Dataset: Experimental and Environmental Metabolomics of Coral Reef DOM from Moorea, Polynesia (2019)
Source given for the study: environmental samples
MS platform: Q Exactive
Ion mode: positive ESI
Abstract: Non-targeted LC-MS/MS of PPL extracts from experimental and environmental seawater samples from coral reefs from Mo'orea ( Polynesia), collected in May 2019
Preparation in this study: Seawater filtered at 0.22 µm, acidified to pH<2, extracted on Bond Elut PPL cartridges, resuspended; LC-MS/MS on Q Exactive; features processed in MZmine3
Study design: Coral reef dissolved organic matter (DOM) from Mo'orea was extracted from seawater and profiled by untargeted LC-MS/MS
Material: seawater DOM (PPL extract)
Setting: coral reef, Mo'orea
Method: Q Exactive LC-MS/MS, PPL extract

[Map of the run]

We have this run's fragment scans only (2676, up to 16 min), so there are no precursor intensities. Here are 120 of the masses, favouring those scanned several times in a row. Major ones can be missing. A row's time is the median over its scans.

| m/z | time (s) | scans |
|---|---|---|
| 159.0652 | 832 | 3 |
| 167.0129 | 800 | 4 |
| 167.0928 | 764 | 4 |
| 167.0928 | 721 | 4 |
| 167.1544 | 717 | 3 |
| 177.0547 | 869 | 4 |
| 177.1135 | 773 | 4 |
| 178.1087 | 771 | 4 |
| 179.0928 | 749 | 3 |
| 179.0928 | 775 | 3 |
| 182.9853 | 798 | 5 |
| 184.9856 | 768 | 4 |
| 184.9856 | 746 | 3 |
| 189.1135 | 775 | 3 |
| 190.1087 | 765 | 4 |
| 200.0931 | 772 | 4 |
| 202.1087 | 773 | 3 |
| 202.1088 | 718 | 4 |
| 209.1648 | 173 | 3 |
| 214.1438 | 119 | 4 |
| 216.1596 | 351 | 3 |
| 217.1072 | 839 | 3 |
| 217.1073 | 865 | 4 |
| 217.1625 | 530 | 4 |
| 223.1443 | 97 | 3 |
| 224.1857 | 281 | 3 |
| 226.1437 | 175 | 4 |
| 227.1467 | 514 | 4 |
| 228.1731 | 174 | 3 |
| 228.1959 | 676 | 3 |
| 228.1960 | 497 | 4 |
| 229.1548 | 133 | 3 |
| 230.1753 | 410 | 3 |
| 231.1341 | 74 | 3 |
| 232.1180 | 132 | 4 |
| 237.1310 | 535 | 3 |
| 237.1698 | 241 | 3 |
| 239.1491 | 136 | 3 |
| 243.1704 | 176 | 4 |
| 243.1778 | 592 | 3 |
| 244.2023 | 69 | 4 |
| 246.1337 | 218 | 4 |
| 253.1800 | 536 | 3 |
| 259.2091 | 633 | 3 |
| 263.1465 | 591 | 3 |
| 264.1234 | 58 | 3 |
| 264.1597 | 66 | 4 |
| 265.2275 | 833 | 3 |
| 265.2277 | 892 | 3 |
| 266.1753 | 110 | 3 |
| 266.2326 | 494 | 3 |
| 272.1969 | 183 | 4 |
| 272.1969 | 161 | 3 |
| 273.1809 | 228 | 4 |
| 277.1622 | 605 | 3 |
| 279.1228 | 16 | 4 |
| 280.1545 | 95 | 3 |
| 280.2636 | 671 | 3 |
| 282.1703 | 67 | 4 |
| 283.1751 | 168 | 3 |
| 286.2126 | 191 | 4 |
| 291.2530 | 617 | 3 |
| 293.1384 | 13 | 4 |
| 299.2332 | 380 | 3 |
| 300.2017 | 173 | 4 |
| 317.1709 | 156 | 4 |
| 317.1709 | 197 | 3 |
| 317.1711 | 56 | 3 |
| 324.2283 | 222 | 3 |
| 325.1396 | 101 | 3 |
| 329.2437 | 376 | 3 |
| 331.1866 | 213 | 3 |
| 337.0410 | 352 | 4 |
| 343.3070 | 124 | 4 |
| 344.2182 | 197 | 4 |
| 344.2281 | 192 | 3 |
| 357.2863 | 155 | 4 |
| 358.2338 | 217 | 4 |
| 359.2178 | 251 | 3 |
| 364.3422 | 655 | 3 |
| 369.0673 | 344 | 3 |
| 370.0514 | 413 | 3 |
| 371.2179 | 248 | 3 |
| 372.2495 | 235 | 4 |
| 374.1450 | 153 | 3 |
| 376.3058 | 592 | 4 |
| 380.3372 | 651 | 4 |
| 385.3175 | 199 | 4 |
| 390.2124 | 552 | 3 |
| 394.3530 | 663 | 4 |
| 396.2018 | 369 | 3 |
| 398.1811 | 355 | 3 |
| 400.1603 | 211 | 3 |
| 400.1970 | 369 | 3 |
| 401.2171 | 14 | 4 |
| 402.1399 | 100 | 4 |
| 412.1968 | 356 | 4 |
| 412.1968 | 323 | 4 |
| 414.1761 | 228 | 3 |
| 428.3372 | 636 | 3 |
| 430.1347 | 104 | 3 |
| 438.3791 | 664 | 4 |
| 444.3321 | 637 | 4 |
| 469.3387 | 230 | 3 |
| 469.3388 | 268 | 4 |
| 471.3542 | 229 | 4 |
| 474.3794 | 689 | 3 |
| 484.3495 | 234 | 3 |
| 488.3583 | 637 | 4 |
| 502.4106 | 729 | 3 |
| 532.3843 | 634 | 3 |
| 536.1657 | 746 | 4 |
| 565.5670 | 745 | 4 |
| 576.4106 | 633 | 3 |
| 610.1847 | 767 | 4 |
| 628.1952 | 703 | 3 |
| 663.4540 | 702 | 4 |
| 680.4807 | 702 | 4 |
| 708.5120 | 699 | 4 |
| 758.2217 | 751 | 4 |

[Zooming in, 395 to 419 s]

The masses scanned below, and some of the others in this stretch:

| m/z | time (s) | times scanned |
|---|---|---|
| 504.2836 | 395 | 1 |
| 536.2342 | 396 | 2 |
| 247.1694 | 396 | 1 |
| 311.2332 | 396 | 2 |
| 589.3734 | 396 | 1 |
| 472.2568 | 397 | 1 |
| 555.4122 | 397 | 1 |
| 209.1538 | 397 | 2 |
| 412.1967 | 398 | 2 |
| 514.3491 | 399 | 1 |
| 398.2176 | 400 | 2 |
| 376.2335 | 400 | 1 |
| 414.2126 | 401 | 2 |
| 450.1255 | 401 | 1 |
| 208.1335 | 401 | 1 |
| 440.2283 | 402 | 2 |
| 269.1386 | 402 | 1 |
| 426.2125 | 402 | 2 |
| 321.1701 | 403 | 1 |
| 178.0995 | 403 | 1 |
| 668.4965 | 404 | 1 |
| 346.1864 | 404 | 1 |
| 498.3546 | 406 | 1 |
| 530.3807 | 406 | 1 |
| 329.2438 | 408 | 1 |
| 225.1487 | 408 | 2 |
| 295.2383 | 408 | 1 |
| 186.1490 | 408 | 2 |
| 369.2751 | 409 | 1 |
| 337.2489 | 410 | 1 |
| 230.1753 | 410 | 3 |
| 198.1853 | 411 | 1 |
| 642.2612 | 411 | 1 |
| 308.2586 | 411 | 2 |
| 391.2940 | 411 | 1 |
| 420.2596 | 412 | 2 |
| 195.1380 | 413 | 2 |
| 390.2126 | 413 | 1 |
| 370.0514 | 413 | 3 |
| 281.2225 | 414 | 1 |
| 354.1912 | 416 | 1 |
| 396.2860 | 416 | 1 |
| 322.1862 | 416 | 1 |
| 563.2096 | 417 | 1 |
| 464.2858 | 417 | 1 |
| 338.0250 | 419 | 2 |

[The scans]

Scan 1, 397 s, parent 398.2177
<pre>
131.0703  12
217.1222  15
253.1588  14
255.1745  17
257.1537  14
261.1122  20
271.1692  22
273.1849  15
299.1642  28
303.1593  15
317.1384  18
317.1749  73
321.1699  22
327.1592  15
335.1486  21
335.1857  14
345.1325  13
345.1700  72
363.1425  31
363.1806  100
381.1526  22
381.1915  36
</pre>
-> Ion C20H32NO7+, likely [M+NH4]+ of C20H28O7; structure open. (p = 0.99).
Peaks: 131.0703 C6H11O3+ | 217.1222 C14H17O2+ loss of C6H15NO5 | 253.1588 C18H21O+ | 255.1745 C18H23O+ | 257.1537 C17H21O2+ | 271.1692 C18H23O2+ | 273.1849 C18H25O2+ loss of C2H7NO5 | 299.1642 C19H23O3+ | 303.1593 C18H23O4+ | 317.1384 C18H21O5+ | 317.1749 C19H25O4+ | 321.1699 C18H25O5+ loss of C2H7NO2 | 327.1592 C20H23O4+ | 335.1486 C18H23O6+ | 335.1857 C19H27O5+ loss of CH5NO2 | 345.1700 C20H25O5+ loss of 2 H2O + NH3 | 363.1806 C20H27O6+ loss of H2O + NH3 | 381.1915 C20H29O7+ loss of NH3

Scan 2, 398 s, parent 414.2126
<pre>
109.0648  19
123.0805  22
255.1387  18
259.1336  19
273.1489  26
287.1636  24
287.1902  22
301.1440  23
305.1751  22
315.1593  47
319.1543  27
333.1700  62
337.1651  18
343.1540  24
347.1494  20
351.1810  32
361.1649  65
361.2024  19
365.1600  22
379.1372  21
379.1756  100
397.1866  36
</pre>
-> Ion C20H32NO8+, likely [M+NH4]+ of C20H28O8; structure open. (p = 0.98).
Peaks: 109.0648 C7H9O+ | 123.0805 C8H11O+ | 255.1387 C17H19O2+ | 273.1489 C17H21O3+ | 287.1636 C18H23O3+ | 301.1440 C18H21O4+ | 305.1751 C18H25O4+ loss of C2H7NO4 | 315.1593 C19H23O4+ | 319.1543 C18H23O5+ | 333.1700 C19H25O5+ | 337.1651 C18H25O6+ loss of C2H7NO2 | 343.1540 C20H23O5+ | 347.1494 C19H23O6+ | 351.1810 C19H27O6+ loss of CH5NO2 | 361.1649 C20H25O6+ loss of 2 H2O + NH3 | 365.1600 C19H25O7+ | 379.1756 C20H27O7+ loss of H2O + NH3 | 397.1866 C20H29O8+ loss of NH3

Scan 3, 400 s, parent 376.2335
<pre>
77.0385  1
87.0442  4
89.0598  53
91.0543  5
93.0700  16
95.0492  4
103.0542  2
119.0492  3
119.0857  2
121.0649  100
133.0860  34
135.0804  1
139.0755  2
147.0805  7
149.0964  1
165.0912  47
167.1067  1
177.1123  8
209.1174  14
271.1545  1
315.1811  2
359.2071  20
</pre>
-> Likely OCCOCCOCCOCCOCCOCCOc1ccccc1 (C18H30O7, [M+NH4]+). (p = 0.78). Likely class: Phenol ethers.
Chance of each structure for C18H30O7 [M+NH4]+: OCCOCCOCCOCCOCCOCCOc1ccccc1: 0.78 | something else: 0.22
Peaks: 89.0598 C4H9O2+ from *CCOCCO | 91.0543 C7H7+ | 93.0700 C7H9+ | 95.0492 C6H7O+ from *Oc1ccccc1 | 121.0649 C8H9O+ from *CCOc1ccccc1 | 133.0860 C6H13O3+ from *CCOCCOCCO | 147.0805 C10H11O+ | 165.0912 C10H13O2+ from *CCOCCOc1ccccc1 | 177.1123 C8H17O4+ from *CCOCCOCCOCCO | 359.2071 C18H31O7+ loss of NH3

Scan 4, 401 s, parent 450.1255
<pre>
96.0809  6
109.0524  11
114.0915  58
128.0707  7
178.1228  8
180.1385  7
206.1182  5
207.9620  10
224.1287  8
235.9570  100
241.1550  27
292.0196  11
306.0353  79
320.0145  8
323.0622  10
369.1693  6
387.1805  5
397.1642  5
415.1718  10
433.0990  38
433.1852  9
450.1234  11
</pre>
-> Formula candidates: C21H25ClN3O4S+ 0.29. Mass differences fit NH3 to 433.0990. By mass alone: 128.0707 C6H10NO2+, 114.0915 C6H12NO+, 96.0809 C6H10N+.

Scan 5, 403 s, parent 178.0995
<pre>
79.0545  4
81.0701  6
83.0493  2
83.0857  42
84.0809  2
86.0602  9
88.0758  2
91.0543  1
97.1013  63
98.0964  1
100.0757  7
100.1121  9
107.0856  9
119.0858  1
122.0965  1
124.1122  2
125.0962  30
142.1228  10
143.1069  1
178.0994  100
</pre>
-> [M+H]+ of C8H16ClNO; best candidate, uncertain: 8-chlorooctanamide, NC(=O)CCCCCCCCl. (p = 0.64). Likely class: Fatty Acyls.
Chance of each structure for C8H16ClNO [M+H]+: 8-chlorooctanamide, NC(=O)CCCCCCCCl: 0.64 | something else: 0.36
Peaks: 79.0545 C6H7+ | 81.0701 C6H9+ | 83.0857 C6H11+ loss of C2H6ClNO | 86.0602 C4H8NO+ loss of C4H9Cl | 97.1013 C7H13+ loss of CH4ClNO | 100.0757 C5H10NO+ loss of C3H7Cl | 100.1121 C6H14N+ loss of C2H3ClO | 142.1228 C8H16NO+ loss of HCl | 178.0994 C8H17ClNO+ (precursor)

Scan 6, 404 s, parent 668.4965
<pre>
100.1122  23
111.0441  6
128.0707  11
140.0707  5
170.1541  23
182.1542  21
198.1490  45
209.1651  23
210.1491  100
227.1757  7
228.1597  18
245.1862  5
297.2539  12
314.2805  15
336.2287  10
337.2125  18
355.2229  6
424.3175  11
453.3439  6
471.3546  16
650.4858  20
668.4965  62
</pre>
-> Ion C35H66N5O7+, likely [M+H]+ of C35H65N5O7; structure open. (p = 0.96). Likely class: Fatty Acyls.
Peaks: 100.1122 C6H14N+ | 111.0441 C6H7O2+ | 128.0707 C6H10NO2+ | 140.0707 C7H10NO2+ | 170.1541 C10H20NO+ | 182.1542 C11H20NO+ | 198.1490 C11H20NO2+ | 209.1651 C12H21N2O+ | 210.1491 C12H20NO2+ | 227.1757 C12H23N2O2+ | 228.1597 C12H22NO3+ | 245.1862 C12H25N2O3+ | 297.2539 C17H33N2O2+ | 314.2805 C17H36N3O2+ | 336.2287 C18H30N3O3+ | 337.2125 C18H29N2O4+ | 355.2229 C18H31N2O5+ | 424.3175 C23H42N3O4+ | 453.3439 C24H45N4O4+ | 471.3546 C24H47N4O5+ loss of C11H19NO2 | 650.4858 C35H64N5O6+ loss of H2O | 668.4965 C35H66N5O7+ (precursor)

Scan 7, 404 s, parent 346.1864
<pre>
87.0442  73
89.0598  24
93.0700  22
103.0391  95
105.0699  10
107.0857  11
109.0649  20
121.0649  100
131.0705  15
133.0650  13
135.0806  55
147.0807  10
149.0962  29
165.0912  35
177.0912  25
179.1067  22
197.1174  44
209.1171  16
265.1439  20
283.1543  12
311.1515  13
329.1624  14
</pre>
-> Tentatively O=C(O)COCCOCCOCCOCCOc1ccccc1 or a related isomer (C16H24O7, [M+NH4]+). (p = 0.50).
Chance of each structure for C16H24O7 [M+NH4]+: O=C(O)COCCOCCOCCOCCOc1ccccc1: 0.22 | something else: 0.78
Peaks: 87.0442 C4H7O2+ | 89.0598 C4H9O2+ | 93.0700 C7H9+ | 103.0391 C4H7O3+ | 105.0699 C8H9+ | 107.0857 C8H11+ | 109.0649 C7H9O+ | 121.0649 C8H9O+ | 131.0705 C6H11O3+ | 133.0650 C9H9O+ | 135.0806 C9H11O+ | 147.0807 C10H11O+ | 149.0962 C10H13O+ loss of C6H15NO6 | 165.0912 C10H13O2+ loss of C6H15NO5 | 177.0912 C11H13O2+ | 179.1067 C11H15O2+ loss of C5H13NO5 | 197.1174 C11H17O3+ loss of C5H11NO4 | 209.1171 C12H17O3+ loss of C4H11NO4 | 265.1439 C15H21O4+ | 283.1543 C15H23O5+ loss of CH5NO2

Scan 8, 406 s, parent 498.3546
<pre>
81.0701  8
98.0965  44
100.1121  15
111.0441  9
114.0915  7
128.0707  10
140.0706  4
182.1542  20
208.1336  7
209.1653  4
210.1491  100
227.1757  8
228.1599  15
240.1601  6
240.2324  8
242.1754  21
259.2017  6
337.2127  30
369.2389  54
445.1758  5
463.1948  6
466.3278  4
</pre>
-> Ion C26H48N3O6+, likely [M+H]+ of C26H47N3O6; structure open. (p = 0.71).
Peaks: 81.0701 C6H9+ | 98.0965 C6H12N+ | 100.1121 C6H14N+ | 111.0441 C6H7O2+ | 114.0915 C6H12NO+ | 128.0707 C6H10NO2+ | 140.0706 C7H10NO2+ | 182.1542 C11H20NO+ | 208.1336 C12H18NO2+ | 210.1491 C12H20NO2+ | 227.1757 C12H23N2O2+ | 228.1599 C12H22NO3+ | 240.1601 C13H22NO3+ | 240.2324 C15H30NO+ | 242.1754 C13H24NO3+ | 259.2017 C13H27N2O3+ | 337.2127 C18H29N2O4+ loss of C8H19NO2 | 369.2389 C19H33N2O5+ loss of C7H15NO | 466.3278 C25H44N3O5+ loss of CH4O

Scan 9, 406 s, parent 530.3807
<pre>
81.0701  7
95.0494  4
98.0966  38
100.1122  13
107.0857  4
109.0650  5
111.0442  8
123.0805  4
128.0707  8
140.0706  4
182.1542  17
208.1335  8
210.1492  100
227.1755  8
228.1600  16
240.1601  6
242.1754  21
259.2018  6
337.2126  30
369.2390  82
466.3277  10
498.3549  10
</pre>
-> Formula candidates: C27H52N3O7+ 0.31. By mass alone: 128.0707 C6H10NO2+, 111.0442 C6H7O2+, 100.1122 C6H14N+, 98.0966 C6H12N+, 81.0701 C6H9+.

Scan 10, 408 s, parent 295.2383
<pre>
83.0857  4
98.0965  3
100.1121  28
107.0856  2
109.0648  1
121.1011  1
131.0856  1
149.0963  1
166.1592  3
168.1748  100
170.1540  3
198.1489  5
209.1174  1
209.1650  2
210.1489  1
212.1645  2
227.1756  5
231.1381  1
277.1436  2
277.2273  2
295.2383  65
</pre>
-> Composition C17H31N2O2+; not identified further. (p = 0.97).
Peaks: 100.1121 C6H14N+ loss of C11H17NO2 | 168.1748 C11H22N+ loss of C6H9NO2 | 198.1489 C11H20NO2+ loss of C6H11N | 227.1756 C12H23N2O2+ loss of C5H8 | 295.2383 C17H31N2O2+ (precursor)

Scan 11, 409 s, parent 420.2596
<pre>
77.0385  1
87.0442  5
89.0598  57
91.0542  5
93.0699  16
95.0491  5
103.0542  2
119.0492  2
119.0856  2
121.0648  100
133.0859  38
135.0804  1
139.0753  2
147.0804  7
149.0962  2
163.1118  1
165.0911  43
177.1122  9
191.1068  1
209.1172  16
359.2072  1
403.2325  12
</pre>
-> Likely OCCOCCOCCOCCOCCOCCOCCOc1ccccc1 (C20H34O8, [M+NH4]+). (p = 0.78). Likely class: Phenol ethers.
Chance of each structure for C20H34O8 [M+NH4]+: OCCOCCOCCOCCOCCOCCOCCOc1ccccc1: 0.78 | something else: 0.22
Peaks: 87.0442 C4H7O2+ | 89.0598 C4H9O2+ from *CCOCCO | 91.0542 C7H7+ | 93.0699 C7H9+ | 95.0491 C6H7O+ from *Oc1ccccc1 | 121.0648 C8H9O+ from *CCOc1ccccc1 | 133.0859 C6H13O3+ from *CCOCCOCCO | 147.0804 C10H11O+ | 165.0911 C10H13O2+ from *CCOCCOc1ccccc1 | 177.1122 C8H17O4+ from *CCOCCOCCOCCO | 209.1172 C12H17O3+ from *CCOCCOCCOc1ccccc1 | 403.2325 C20H35O8+ loss of NH3

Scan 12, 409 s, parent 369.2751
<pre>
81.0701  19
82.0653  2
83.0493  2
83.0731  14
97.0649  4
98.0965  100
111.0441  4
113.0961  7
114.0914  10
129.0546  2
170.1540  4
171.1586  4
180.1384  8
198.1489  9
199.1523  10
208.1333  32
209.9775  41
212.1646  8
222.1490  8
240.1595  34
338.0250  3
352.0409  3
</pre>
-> Ion C20H37N2O4+, likely [M+H]+ of C20H36N2O4; structure open. (p = 0.82).
Peaks: 81.0701 C6H9+ | 98.0965 C6H12N+ | 111.0441 C6H7O2+ | 113.0961 C7H13O+ | 114.0914 C6H12NO+ | 170.1540 C10H20NO+ loss of C10H17NO3 | 180.1384 C11H18NO+ loss of C9H19NO3 | 198.1489 C11H20NO2+ loss of C9H17NO2 | 208.1333 C12H18NO2+ loss of C8H19NO2 | 212.1646 C12H22NO2+ loss of C8H15NO2 | 222.1490 C13H20NO2+ loss of C7H17NO2 | 240.1595 C13H22NO3+ loss of C7H15NO

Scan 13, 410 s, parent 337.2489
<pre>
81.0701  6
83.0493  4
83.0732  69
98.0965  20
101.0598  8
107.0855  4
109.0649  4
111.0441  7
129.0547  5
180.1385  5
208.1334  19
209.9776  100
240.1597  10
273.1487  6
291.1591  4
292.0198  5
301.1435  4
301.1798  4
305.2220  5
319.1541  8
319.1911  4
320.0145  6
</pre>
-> By mass alone: 111.0441 C6H7O2+, 101.0598 C5H9O2+, 98.0965 C6H12N+, 81.0701 C6H9+.

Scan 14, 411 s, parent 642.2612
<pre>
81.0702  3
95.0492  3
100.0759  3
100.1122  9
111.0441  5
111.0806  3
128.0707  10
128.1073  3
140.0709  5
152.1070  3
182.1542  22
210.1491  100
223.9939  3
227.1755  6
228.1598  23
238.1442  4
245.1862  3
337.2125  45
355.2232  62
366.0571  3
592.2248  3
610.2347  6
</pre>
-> By mass alone: 128.0707 C6H10NO2+, 111.0441 C6H7O2+, 100.1122 C6H14N+.

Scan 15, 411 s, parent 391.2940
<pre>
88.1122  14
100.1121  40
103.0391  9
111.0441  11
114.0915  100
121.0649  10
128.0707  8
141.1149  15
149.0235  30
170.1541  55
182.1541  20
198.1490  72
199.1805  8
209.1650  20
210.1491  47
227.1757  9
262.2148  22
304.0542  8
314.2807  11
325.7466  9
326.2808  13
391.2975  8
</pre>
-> By mass alone: 170.1541 C10H20NO+, 128.0707 C6H10NO2+, 121.0649 C8H9O+, 114.0915 C6H12NO+, 111.0441 C6H7O2+, 103.0391 C4H7O3+, 100.1121 C6H14N+, 88.1122 C5H14N+.

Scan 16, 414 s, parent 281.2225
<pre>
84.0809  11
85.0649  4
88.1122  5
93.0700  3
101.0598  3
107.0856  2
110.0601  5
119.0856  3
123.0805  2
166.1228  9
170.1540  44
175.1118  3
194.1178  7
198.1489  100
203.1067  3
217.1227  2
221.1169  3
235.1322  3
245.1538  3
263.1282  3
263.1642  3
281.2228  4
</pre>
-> Composition C16H29N2O2+; not identified further. (p = 0.99).
Peaks: 84.0809 C5H10N+ loss of C11H19NO2 | 88.1122 C5H14N+ loss of C11H15NO2 | 110.0601 C6H8NO+ loss of C10H21NO | 166.1228 C10H16NO+ loss of C6H13NO | 170.1540 C10H20NO+ loss of C6H9NO | 194.1178 C11H16NO2+ loss of C5H13N | 198.1489 C11H20NO2+ loss of C5H9N | 281.2228 C16H29N2O2+ (precursor)

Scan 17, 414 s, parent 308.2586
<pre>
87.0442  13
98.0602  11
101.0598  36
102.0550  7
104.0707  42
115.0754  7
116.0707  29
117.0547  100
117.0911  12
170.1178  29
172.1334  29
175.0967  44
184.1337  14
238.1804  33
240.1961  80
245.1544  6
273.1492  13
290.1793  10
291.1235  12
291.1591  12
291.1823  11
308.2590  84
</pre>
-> Composition C19H34NO2+; not identified further. This scan alone may not settle the call. (p = 0.97).
Peaks: 87.0442 C4H7O2+ | 98.0602 C5H8NO+ | 101.0598 C5H9O2+ | 102.0550 C4H8NO2+ | 104.0707 C4H10NO2+ | 115.0754 C6H11O2+ loss of C13H23N | 116.0707 C5H10NO2+ loss of C14H24 | 117.0911 C6H13O2+ loss of C13H21N | 170.1178 C9H16NO2+ loss of C10H18 | 172.1334 C9H18NO2+ loss of C10H16 | 184.1337 C10H18NO2+ loss of C9H16 | 238.1804 C14H24NO2+ loss of C5H10 | 240.1961 C14H26NO2+ loss of C5H8 | 308.2590 C19H34NO2+ (precursor)

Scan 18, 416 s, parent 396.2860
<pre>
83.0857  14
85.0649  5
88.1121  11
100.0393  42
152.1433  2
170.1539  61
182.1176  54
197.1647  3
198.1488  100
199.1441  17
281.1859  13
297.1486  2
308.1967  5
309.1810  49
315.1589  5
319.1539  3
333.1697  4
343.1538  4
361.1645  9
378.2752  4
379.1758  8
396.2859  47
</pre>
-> Ion C21H38N3O4+, likely [M+H]+ of C21H37N3O4; structure open. (p = 0.72).
Peaks: 83.0857 C6H11+ | 85.0649 C5H9O+ | 88.1121 C5H14N+ | 100.0393 C4H6NO2+ | 170.1539 C10H20NO+ | 182.1176 C10H16NO2+ | 198.1488 C11H20NO2+ loss of C10H18N2O2 | 199.1441 C10H19N2O2+ loss of C11H19NO2 | 281.1859 C15H25N2O3+ loss of C6H13NO | 308.1967 C16H26N3O3+ loss of C5H12O | 309.1810 C16H25N2O4+ loss of C5H13N | 396.2859 C21H38N3O4+ (precursor)

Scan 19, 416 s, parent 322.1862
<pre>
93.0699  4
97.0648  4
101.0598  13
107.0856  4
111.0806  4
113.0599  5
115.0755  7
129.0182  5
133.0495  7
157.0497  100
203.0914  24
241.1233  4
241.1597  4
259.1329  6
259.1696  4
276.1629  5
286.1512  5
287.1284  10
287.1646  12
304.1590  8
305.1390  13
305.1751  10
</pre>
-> Ion C14H28NO7+, likely [M+NH4]+ of C14H24O7; structure open. (p = 0.90).
Peaks: 97.0648 C6H9O+ | 101.0598 C5H9O2+ | 107.0856 C8H11+ | 111.0806 C7H11O+ | 113.0599 C6H9O2+ | 115.0755 C6H11O2+ | 129.0182 C5H5O4+ | 133.0495 C5H9O4+ loss of C9H19NO3 | 157.0497 C7H9O4+ | 203.0914 C9H15O5+ loss of C5H13NO2

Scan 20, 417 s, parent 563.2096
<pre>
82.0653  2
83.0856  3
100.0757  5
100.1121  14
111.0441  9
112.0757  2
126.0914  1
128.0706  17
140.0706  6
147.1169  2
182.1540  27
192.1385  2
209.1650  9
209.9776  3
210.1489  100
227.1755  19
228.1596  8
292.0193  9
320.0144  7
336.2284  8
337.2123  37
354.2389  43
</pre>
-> By mass alone: 140.0706 C7H10NO2+, 128.0706 C6H10NO2+, 111.0441 C6H7O2+, 100.1121 C6H14N+.

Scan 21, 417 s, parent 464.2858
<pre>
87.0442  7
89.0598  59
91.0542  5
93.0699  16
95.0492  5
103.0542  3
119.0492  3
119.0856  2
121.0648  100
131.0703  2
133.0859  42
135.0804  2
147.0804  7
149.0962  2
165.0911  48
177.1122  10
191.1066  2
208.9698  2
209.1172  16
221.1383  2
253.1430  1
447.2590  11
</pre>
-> [M+NH4]+ of C22H38O9; best candidate, uncertain: OCCOCCOCCOCCOCCOCCOCCOCCOc1ccccc1. (p = 0.68). Likely class: Phenol ethers.
Chance of each structure for C22H38O9 [M+NH4]+: OCCOCCOCCOCCOCCOCCOCCOCCOc1ccccc1: 0.68 | something else: 0.32
Peaks: 87.0442 C4H7O2+ | 89.0598 C4H9O2+ | 91.0542 C7H7+ | 93.0699 C7H9+ | 95.0492 C6H7O+ | 121.0648 C8H9O+ | 133.0859 C6H13O3+ | 147.0804 C10H11O+ | 165.0911 C10H13O2+ | 177.1122 C8H17O4+ | 209.1172 C12H17O3+ | 447.2590 C22H39O9+ loss of NH3

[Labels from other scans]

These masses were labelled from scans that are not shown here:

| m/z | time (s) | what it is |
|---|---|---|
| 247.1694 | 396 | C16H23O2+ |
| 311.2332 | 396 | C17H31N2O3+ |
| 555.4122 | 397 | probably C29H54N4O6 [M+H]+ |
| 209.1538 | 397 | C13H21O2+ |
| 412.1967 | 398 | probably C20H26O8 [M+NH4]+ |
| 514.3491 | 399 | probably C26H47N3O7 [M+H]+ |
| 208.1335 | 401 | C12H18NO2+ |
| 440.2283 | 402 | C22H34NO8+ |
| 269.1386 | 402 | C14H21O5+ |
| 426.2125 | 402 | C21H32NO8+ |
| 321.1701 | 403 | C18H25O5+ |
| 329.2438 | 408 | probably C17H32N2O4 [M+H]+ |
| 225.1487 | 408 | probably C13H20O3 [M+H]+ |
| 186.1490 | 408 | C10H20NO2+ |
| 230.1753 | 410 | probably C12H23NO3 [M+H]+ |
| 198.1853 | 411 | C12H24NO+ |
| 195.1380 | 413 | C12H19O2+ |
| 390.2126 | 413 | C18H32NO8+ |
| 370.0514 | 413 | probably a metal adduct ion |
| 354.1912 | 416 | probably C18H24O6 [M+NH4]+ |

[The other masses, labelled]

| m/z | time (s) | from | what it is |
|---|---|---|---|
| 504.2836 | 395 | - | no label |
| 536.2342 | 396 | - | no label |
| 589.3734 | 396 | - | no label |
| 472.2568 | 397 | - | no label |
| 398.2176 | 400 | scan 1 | probably C20H28O7 [M+NH4]+ |
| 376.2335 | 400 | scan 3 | likely OCCOCCOCCOCCOCCOCCOc1ccccc1, C18H30O7 [M+NH4]+, usually a lab contaminant |
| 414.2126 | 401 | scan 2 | probably C20H28O8 [M+NH4]+ |
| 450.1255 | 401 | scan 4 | no label |
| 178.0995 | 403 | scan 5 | tentatively 8-chlorooctanamide, C8H16ClNO [M+H]+ |
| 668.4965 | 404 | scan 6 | probably C35H65N5O7 [M+H]+ |
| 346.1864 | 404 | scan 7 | tentatively O=C(O)COCCOCCOCCOCCOc1ccccc1 or an isomer, C16H24O7 [M+NH4]+, usually a lab contaminant |
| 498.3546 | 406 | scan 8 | probably C26H47N3O6 [M+H]+ |
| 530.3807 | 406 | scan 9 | no label |
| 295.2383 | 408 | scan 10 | C17H31N2O2+ |
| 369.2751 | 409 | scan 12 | probably C20H36N2O4 [M+H]+ |
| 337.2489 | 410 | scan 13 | no label |
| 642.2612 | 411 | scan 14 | no label |
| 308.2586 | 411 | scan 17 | probably C19H34NO2+ |
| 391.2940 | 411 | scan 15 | no label |
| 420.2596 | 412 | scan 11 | likely OCCOCCOCCOCCOCCOCCOCCOc1ccccc1, C20H34O8 [M+NH4]+, usually a lab contaminant |
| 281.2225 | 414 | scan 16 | C16H29N2O2+ |
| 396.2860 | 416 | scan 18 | probably C21H37N3O4 [M+H]+ |
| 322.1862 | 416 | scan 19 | probably C14H24O7 [M+NH4]+ |
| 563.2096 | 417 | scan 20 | no label |
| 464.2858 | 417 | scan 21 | tentatively OCCOCCOCCOCCOCCOCCOCCOCCOc1ccccc1, C22H38O9 [M+NH4]+, usually a lab contaminant |
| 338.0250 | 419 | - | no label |